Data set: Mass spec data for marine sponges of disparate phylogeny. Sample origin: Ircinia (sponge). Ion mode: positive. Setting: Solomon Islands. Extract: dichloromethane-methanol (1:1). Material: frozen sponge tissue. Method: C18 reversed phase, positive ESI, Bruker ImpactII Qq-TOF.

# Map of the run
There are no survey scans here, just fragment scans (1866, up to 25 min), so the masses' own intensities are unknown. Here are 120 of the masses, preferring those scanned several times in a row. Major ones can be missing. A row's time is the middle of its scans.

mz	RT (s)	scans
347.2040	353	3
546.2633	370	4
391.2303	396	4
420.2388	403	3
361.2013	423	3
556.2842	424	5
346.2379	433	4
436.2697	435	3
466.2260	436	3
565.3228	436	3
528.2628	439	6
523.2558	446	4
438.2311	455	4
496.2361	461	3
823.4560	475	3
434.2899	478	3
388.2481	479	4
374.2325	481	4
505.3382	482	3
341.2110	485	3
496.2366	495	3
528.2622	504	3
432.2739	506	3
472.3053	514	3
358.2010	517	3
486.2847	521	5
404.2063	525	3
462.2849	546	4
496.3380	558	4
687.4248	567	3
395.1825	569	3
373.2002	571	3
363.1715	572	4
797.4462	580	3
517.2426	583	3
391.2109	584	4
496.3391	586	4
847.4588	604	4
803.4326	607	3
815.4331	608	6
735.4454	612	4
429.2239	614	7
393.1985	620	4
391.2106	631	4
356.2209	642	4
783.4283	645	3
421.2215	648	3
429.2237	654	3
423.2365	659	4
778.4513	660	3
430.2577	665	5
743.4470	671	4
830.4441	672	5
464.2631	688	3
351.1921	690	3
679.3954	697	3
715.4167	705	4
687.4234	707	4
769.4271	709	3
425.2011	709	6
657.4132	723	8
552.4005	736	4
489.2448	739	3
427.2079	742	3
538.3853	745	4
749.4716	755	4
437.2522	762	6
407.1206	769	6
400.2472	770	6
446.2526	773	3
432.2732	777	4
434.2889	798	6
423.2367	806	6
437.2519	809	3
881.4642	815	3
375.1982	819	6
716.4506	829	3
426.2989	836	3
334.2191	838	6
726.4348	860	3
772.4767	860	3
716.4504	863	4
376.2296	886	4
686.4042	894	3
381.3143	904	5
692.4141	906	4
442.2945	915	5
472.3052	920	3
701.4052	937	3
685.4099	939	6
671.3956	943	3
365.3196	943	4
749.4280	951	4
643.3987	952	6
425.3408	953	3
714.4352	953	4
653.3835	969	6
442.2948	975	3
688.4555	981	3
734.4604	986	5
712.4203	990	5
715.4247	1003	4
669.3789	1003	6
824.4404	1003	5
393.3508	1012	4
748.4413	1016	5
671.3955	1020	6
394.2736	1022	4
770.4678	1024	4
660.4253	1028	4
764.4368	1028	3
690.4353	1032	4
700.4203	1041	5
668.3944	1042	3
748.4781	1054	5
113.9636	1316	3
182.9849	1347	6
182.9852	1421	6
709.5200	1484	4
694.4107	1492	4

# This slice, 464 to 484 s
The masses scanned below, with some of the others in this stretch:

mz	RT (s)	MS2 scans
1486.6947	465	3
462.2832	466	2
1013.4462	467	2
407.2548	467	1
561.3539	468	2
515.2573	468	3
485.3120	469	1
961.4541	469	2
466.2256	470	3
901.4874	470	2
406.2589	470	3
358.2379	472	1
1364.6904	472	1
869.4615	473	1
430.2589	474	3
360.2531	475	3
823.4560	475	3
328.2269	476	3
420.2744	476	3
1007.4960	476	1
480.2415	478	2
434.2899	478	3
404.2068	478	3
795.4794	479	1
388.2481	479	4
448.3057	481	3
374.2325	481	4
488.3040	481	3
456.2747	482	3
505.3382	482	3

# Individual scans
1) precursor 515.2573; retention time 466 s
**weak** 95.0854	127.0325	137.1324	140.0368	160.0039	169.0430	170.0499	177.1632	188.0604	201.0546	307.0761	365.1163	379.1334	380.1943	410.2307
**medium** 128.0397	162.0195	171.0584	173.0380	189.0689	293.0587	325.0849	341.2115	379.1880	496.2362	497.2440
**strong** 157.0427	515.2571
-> Mass differences fit H2O to 497.2440. By mass alone: 95.0854 C7H11+. Candidate ion formulas, none certain: C28H39N2O5S+ 0.29. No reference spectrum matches.

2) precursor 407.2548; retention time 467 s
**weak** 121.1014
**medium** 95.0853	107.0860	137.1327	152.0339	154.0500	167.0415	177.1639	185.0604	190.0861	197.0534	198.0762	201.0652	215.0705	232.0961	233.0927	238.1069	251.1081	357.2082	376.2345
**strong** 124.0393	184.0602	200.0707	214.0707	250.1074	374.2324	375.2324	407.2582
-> By mass alone: 107.0860 C8H11+, 95.0853 C7H11+. Candidate ion formulas, none certain: C22H35N2O5+ 0.10. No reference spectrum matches.

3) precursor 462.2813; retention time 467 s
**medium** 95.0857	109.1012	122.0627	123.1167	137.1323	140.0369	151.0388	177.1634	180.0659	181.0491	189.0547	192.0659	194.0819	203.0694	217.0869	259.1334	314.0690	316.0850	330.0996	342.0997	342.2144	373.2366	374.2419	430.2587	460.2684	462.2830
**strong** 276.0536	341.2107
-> By mass alone: 123.1167 C9H15+, 109.1012 C8H13+, 95.0857 C7H11+. No confident formula. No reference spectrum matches.

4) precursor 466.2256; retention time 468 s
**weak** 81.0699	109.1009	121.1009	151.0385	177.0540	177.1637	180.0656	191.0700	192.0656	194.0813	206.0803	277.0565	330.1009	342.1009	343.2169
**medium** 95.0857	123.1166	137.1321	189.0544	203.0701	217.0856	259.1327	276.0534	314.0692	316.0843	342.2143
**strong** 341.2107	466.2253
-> By mass alone: 123.1166 C9H15+, 95.0857 C7H11+. Candidate ion formulas, none certain: C27H33ClN3O2+ 0.23. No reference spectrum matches.

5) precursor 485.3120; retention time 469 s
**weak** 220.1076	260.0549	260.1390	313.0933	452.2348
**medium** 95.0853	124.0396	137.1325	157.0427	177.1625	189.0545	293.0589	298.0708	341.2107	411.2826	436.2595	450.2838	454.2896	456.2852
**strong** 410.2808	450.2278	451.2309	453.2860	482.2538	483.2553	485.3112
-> Mass differences fit CH4O to 453.2860, C2H5NO2 to 410.2808. By mass alone: 124.0396 C6H6NO2+, 95.0853 C7H11+. No confident formula. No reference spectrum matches.

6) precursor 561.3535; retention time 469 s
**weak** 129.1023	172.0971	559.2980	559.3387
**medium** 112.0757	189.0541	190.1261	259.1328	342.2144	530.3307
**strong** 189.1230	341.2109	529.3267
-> Mass differences fit CH4O to 529.3267. Candidate ion formulas, none certain: C31H49N2O7+ 0.19. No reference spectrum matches.

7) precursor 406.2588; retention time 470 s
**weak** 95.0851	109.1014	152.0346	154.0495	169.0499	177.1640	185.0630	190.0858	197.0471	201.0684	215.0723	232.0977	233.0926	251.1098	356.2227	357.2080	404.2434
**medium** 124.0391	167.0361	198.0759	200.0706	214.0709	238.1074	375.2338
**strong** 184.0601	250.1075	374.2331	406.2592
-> Mass differences fit CH4O to 374.2331. Candidate ion formulas, none certain: C23H36NO5+ 0.67. Assuming C23H36NO5+: assigned product ions: 374.2331 C22H32NO4+, 356.2227 C22H30NO3+, 250.1075 C13H16NO4+, 238.1074 C12H16NO4+, 232.0977 C13H14NO3+, 214.0709 C9H12NO5+, 201.0684 C16H9+, 200.0706 C12H10NO2+, 198.0759 C9H12NO4+, 190.0858 C11H12NO2+, 184.0601 C8H10NO4+, 169.0499 C8H9O4+, 154.0495 C7H8NO3+, 152.0346 C7H6NO3+, 124.0391 C6H6NO2+, 95.0851 C7H11+. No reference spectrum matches.

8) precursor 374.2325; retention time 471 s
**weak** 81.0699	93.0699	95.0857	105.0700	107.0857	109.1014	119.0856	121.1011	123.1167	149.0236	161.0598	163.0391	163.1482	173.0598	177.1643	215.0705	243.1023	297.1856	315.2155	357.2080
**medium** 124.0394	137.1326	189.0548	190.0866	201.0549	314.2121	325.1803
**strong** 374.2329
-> Ion formula C22H32NO4+; adduct and structure open.
Annotated peaks: 81.0699 C6H9+ | 93.0699 C7H9+ | 95.0857 C7H11+ | 105.0700 C8H9+ | 107.0857 C8H11+ | 109.1014 C8H13+ | 119.0856 C9H11+ | 121.1011 C9H13+ | 123.1167 C9H15+ | 124.0394 C6H6NO2+ | 149.0236 C8H5O3+ | 161.0598 C10H9O2+ | 163.0391 C9H7O3+ | 163.1482 C12H19+ | 173.0598 C11H9O2+ | 189.0548 C11H9O3+ loss of C11H23NO | 190.0866 C11H12NO2+ loss of C11H20O2 | 201.0549 C12H9O3+ loss of C10H23NO | 215.0705 C13H11O3+ loss of C9H21NO | 243.1023 C15H15O3+ loss of C7H17NO | 297.1856 C20H25O2+ loss of C2H7NO2 | 314.2121 C20H28NO2+ loss of C2H4O2 | 325.1803 C21H25O3+ | 357.2080 C22H29O4+ loss of NH3 | 374.2329 C22H32NO4+ (precursor)

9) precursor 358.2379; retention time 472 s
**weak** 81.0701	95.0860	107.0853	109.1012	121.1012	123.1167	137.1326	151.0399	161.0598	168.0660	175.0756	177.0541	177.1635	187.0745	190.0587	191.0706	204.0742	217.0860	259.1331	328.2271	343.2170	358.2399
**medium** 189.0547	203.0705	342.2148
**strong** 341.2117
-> Best ion formula, uncertain: C22H32NO3+.
Annotated peaks: 168.0660 C8H10NO3+ loss of C14H22 | 189.0547 C11H9O3+ loss of C11H23N | 203.0705 C12H11O3+ loss of C10H21N | 259.1331 C16H19O3+ loss of C6H13N | 341.2117 C22H29O3+ loss of NH3 | 358.2399 C22H32NO3+ (precursor)

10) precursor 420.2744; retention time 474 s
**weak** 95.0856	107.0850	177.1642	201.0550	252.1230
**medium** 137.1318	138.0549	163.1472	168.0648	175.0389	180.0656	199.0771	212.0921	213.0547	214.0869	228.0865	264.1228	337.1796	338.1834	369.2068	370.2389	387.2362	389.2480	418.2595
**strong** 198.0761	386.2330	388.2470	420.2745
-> C24H38NO5+; most likely C24H37NO5 as [M+H]+. No structure assigned.
Annotated peaks: 95.0856 C7H11+ | 107.0850 C8H11+ | 138.0549 C7H8NO2+ | 163.1472 C12H19+ | 168.0648 C8H10NO3+ | 175.0389 C10H7O3+ | 180.0656 C9H10NO3+ | 198.0761 C9H12NO4+ | 201.0550 C12H9O3+ | 212.0921 C10H14NO4+ | 213.0547 C13H9O3+ | 214.0869 C13H12NO2+ | 228.0865 C10H14NO5+ loss of C14H24 | 252.1230 C13H18NO4+ loss of C11H20O | 264.1228 C14H18NO4+ loss of C10H20O | 370.2389 C23H32NO3+ | 386.2330 C23H32NO4+ | 388.2470 C23H34NO4+ loss of CH4O | 420.2745 C24H38NO5+ (precursor)

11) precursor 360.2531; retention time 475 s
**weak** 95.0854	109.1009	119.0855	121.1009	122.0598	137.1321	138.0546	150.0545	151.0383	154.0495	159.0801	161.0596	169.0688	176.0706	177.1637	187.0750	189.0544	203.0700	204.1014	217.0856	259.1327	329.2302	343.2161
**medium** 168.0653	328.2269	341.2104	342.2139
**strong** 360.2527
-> C22H34NO3+; most likely C22H33NO3 as [M+H]+. No structure assigned.
Annotated peaks: 95.0854 C7H11+ | 109.1009 C8H13+ | 122.0598 C7H8NO+ | 138.0546 C7H8NO2+ | 150.0545 C8H8NO2+ | 154.0495 C7H8NO3+ | 159.0801 C11H11O+ | 168.0653 C8H10NO3+ loss of C14H24 | 176.0706 C10H10NO2+ loss of C12H24O | 187.0750 C12H11O2+ loss of C10H23NO | 189.0544 C11H9O3+ loss of C11H25N | 203.0700 C12H11O3+ loss of C10H23N | 204.1014 C12H14NO2+ loss of C10H20O | 328.2269 C21H30NO2+ loss of CH4O | 360.2527 C22H34NO3+ (precursor)

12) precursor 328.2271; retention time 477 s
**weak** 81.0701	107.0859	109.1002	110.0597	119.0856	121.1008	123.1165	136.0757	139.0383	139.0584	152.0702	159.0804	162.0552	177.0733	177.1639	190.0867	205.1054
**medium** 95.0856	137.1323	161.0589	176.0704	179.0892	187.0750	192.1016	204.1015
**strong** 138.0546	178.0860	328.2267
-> Best ion formula, uncertain: C21H30NO2+.
Annotated peaks: 81.0701 C6H9+ | 95.0856 C7H11+ | 107.0859 C8H11+ | 109.1002 C8H13+ | 110.0597 C6H8NO+ | 119.0856 C9H11+ | 121.1008 C9H13+ | 123.1165 C9H15+ | 136.0757 C8H10NO+ loss of C13H20O | 138.0546 C7H8NO2+ loss of C14H22 | 152.0702 C8H10NO2+ loss of C13H20 | 159.0804 C11H11O+ loss of C10H19NO | 161.0589 C10H9O2+ loss of C11H21N | 162.0552 C9H8NO2+ loss of C12H22 | 176.0704 C10H10NO2+ loss of C11H20 | 178.0860 C10H12NO2+ loss of C11H18 | 187.0750 C12H11O2+ loss of C9H19N | 190.0867 C11H12NO2+ loss of C10H18 | 192.1016 C11H14NO2+ loss of C10H16 | 204.1015 C12H14NO2+ loss of C9H16 | 328.2267 C21H30NO2+ (precursor)

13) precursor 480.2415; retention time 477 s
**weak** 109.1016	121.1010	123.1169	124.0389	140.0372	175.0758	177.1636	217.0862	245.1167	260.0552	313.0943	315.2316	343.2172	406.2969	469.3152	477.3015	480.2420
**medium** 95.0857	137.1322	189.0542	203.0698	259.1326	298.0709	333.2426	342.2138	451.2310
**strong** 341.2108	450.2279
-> Mass differences fit CH2O to 450.2279. By mass alone: 95.0857 C7H11+. No confident formula. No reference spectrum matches.

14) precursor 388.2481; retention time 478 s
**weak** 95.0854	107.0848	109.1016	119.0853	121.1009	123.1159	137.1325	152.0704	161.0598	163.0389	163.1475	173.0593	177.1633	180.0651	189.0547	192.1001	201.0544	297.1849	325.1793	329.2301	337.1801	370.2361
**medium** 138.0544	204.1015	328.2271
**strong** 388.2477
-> Ion formula C23H34NO4+; adduct and structure open.
Annotated peaks: 95.0854 C7H11+ | 107.0848 C8H11+ | 109.1016 C8H13+ | 119.0853 C9H11+ | 121.1009 C9H13+ | 123.1159 C9H15+ | 138.0544 C7H8NO2+ | 152.0704 C8H10NO2+ | 161.0598 C10H9O2+ | 163.0389 C9H7O3+ | 163.1475 C12H19+ | 173.0593 C11H9O2+ | 180.0651 C9H10NO3+ | 189.0547 C11H9O3+ loss of C12H25NO | 192.1001 C11H14NO2+ loss of C12H20O2 | 201.0544 C12H9O3+ loss of C11H25NO | 204.1015 C12H14NO2+ loss of C11H20O2 | 297.1849 C20H25O2+ loss of C3H9NO2 | 325.1793 C21H25O3+ | 328.2271 C21H30NO2+ loss of C2H4O2 | 370.2361 C23H32NO3+ loss of H2O | 388.2477 C23H34NO4+ (precursor)

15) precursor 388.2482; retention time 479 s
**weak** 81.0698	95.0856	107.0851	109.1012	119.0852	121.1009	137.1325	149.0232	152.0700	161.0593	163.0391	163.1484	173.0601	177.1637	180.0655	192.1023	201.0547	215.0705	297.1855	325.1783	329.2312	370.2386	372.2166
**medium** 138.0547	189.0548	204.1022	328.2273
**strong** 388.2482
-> Ion formula C23H34NO4+; adduct and structure open.
Annotated peaks: 81.0698 C6H9+ | 95.0856 C7H11+ | 107.0851 C8H11+ | 109.1012 C8H13+ | 119.0852 C9H11+ | 121.1009 C9H13+ | 138.0547 C7H8NO2+ | 149.0232 C8H5O3+ | 152.0700 C8H10NO2+ | 161.0593 C10H9O2+ | 163.0391 C9H7O3+ | 163.1484 C12H19+ | 173.0601 C11H9O2+ | 180.0655 C9H10NO3+ | 189.0548 C11H9O3+ loss of C12H25NO | 192.1023 C11H14NO2+ loss of C12H20O2 | 201.0547 C12H9O3+ loss of C11H25NO | 204.1022 C12H14NO2+ loss of C11H20O2 | 215.0705 C13H11O3+ loss of C10H23NO | 297.1855 C20H25O2+ loss of C3H9NO2 | 325.1783 C21H25O3+ | 328.2273 C21H30NO2+ loss of C2H4O2 | 370.2386 C23H32NO3+ loss of H2O | 372.2166 C22H30NO4+ loss of CH4 | 388.2482 C23H34NO4+ (precursor)

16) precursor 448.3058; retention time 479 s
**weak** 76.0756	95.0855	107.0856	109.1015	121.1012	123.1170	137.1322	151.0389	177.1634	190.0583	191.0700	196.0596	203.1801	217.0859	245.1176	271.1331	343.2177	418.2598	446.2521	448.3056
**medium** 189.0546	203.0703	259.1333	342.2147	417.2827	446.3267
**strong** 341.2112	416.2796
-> Best ion formula, uncertain: C26H42NO5+. Some main peaks are unassigned, so the spectrum may be mixed.

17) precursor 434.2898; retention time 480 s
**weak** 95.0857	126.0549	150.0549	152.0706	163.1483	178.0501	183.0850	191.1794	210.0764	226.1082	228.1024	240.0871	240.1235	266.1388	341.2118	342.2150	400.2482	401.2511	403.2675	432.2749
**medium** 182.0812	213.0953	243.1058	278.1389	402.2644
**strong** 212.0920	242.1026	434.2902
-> C25H40NO5+; most likely C25H39NO5 as [M+H]+. No structure assigned.
Annotated peaks: 126.0549 C6H8NO2+ | 150.0549 C8H8NO2+ | 163.1483 C12H19+ | 178.0501 C9H8NO3+ | 182.0812 C9H12NO3+ | 191.1794 C14H23+ | 210.0764 C10H12NO4+ | 212.0920 C10H14NO4+ | 240.0871 C11H14NO5+ loss of C14H26 | 240.1235 C12H18NO4+ loss of C13H22O | 242.1026 C11H16NO5+ loss of C14H24 | 266.1388 C14H20NO4+ loss of C11H20O | 278.1389 C15H20NO4+ loss of C10H20O | 341.2118 C22H29O3+ | 400.2482 C24H34NO4+ | 402.2644 C24H36NO4+ loss of CH4O | 434.2902 C25H40NO5+ (precursor)

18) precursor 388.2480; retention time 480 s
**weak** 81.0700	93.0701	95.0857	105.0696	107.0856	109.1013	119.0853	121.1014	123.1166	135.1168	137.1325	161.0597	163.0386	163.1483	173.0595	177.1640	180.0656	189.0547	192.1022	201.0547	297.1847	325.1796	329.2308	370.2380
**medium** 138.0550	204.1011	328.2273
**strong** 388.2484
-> Ion formula C23H34NO4+; adduct and structure open.
Annotated peaks: 81.0700 C6H9+ | 93.0701 C7H9+ | 95.0857 C7H11+ | 105.0696 C8H9+ | 107.0856 C8H11+ | 109.1013 C8H13+ | 119.0853 C9H11+ | 121.1014 C9H13+ | 123.1166 C9H15+ | 135.1168 C10H15+ | 138.0550 C7H8NO2+ | 161.0597 C10H9O2+ | 163.0386 C9H7O3+ | 163.1483 C12H19+ | 173.0595 C11H9O2+ | 180.0656 C9H10NO3+ | 189.0547 C11H9O3+ loss of C12H25NO | 192.1022 C11H14NO2+ loss of C12H20O2 | 201.0547 C12H9O3+ loss of C11H25NO | 204.1011 C12H14NO2+ loss of C11H20O2 | 297.1847 C20H25O2+ loss of C3H9NO2 | 325.1796 C21H25O3+ | 328.2273 C21H30NO2+ loss of C2H4O2 | 370.2380 C23H32NO3+ loss of H2O | 388.2484 C23H34NO4+ (precursor)

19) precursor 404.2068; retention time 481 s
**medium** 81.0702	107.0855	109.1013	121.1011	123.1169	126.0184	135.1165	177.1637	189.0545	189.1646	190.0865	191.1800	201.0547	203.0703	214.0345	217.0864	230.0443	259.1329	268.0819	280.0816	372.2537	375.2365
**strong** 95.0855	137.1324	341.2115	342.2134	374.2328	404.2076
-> Ion formula C22H30NO6+; adduct and structure open. This scan alone may not settle the call.
Annotated peaks: 81.0702 C6H9+ | 95.0855 C7H11+ | 107.0855 C8H11+ | 109.1013 C8H13+ | 121.1011 C9H13+ | 123.1169 C9H15+ | 135.1165 C10H15+ | 189.0545 C11H9O3+ | 189.1646 C14H21+ | 190.0865 C11H12NO2+ | 191.1800 C14H23+ | 201.0547 C12H9O3+ | 203.0703 C12H11O3+ | 214.0345 C8H8NO6+ loss of C14H22 | 217.0864 C13H13O3+ loss of C9H17NO3 | 230.0443 C12H8NO4+ loss of C10H22O2 | 259.1329 C16H19O3+ loss of C6H11NO3 | 268.0819 C12H14NO6+ loss of C10H16 | 280.0816 C13H14NO6+ loss of C9H16 | 404.2076 C22H30NO6+ (precursor)

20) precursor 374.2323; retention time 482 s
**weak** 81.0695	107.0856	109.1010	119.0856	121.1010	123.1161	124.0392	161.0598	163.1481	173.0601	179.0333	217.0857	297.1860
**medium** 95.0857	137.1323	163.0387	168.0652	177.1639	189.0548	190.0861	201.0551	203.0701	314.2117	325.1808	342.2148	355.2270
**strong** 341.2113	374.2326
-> Ion formula C22H32NO4+; adduct and structure open.

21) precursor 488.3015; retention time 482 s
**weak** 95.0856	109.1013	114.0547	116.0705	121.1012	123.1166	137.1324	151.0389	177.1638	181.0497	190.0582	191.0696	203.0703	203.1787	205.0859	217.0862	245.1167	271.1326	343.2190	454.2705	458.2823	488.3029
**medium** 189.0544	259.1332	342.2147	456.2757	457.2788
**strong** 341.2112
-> C28H42NO6+; most likely C28H41NO6 as [M+H]+. No structure assigned.
Annotated peaks: 189.0544 C11H9O3+ | 203.0703 C12H11O3+ | 259.1332 C16H19O3+ | 341.2112 C22H29O3+ loss of C6H13NO3 | 456.2757 C27H38NO5+ loss of CH4O | 488.3029 C28H42NO6+ (precursor)

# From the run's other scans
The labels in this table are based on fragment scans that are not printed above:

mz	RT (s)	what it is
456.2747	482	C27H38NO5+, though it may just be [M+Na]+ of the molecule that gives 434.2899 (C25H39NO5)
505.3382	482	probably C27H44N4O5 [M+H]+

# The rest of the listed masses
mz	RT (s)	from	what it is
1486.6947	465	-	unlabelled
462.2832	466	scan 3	unlabelled
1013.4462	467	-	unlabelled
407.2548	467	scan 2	unlabelled
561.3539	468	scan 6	unlabelled
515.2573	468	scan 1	unlabelled
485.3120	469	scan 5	unlabelled
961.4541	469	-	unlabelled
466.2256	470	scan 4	unlabelled
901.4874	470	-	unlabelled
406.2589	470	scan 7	unlabelled
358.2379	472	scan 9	tentatively C22H32NO3+
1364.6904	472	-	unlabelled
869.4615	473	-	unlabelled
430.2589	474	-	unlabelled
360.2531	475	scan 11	probably C22H33NO3 [M+H]+
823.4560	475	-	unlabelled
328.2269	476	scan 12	tentatively C21H30NO2+
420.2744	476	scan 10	probably C24H37NO5 [M+H]+
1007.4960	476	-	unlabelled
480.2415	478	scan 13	unlabelled
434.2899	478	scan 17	probably C25H39NO5 [M+H]+
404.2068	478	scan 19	probably C22H30NO6+
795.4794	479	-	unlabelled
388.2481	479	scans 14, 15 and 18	C23H34NO4+
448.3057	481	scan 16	tentatively C26H42NO5+ (the spectrum may be mixed)
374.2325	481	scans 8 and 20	C22H32NO4+
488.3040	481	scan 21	probably C28H41NO6 [M+H]+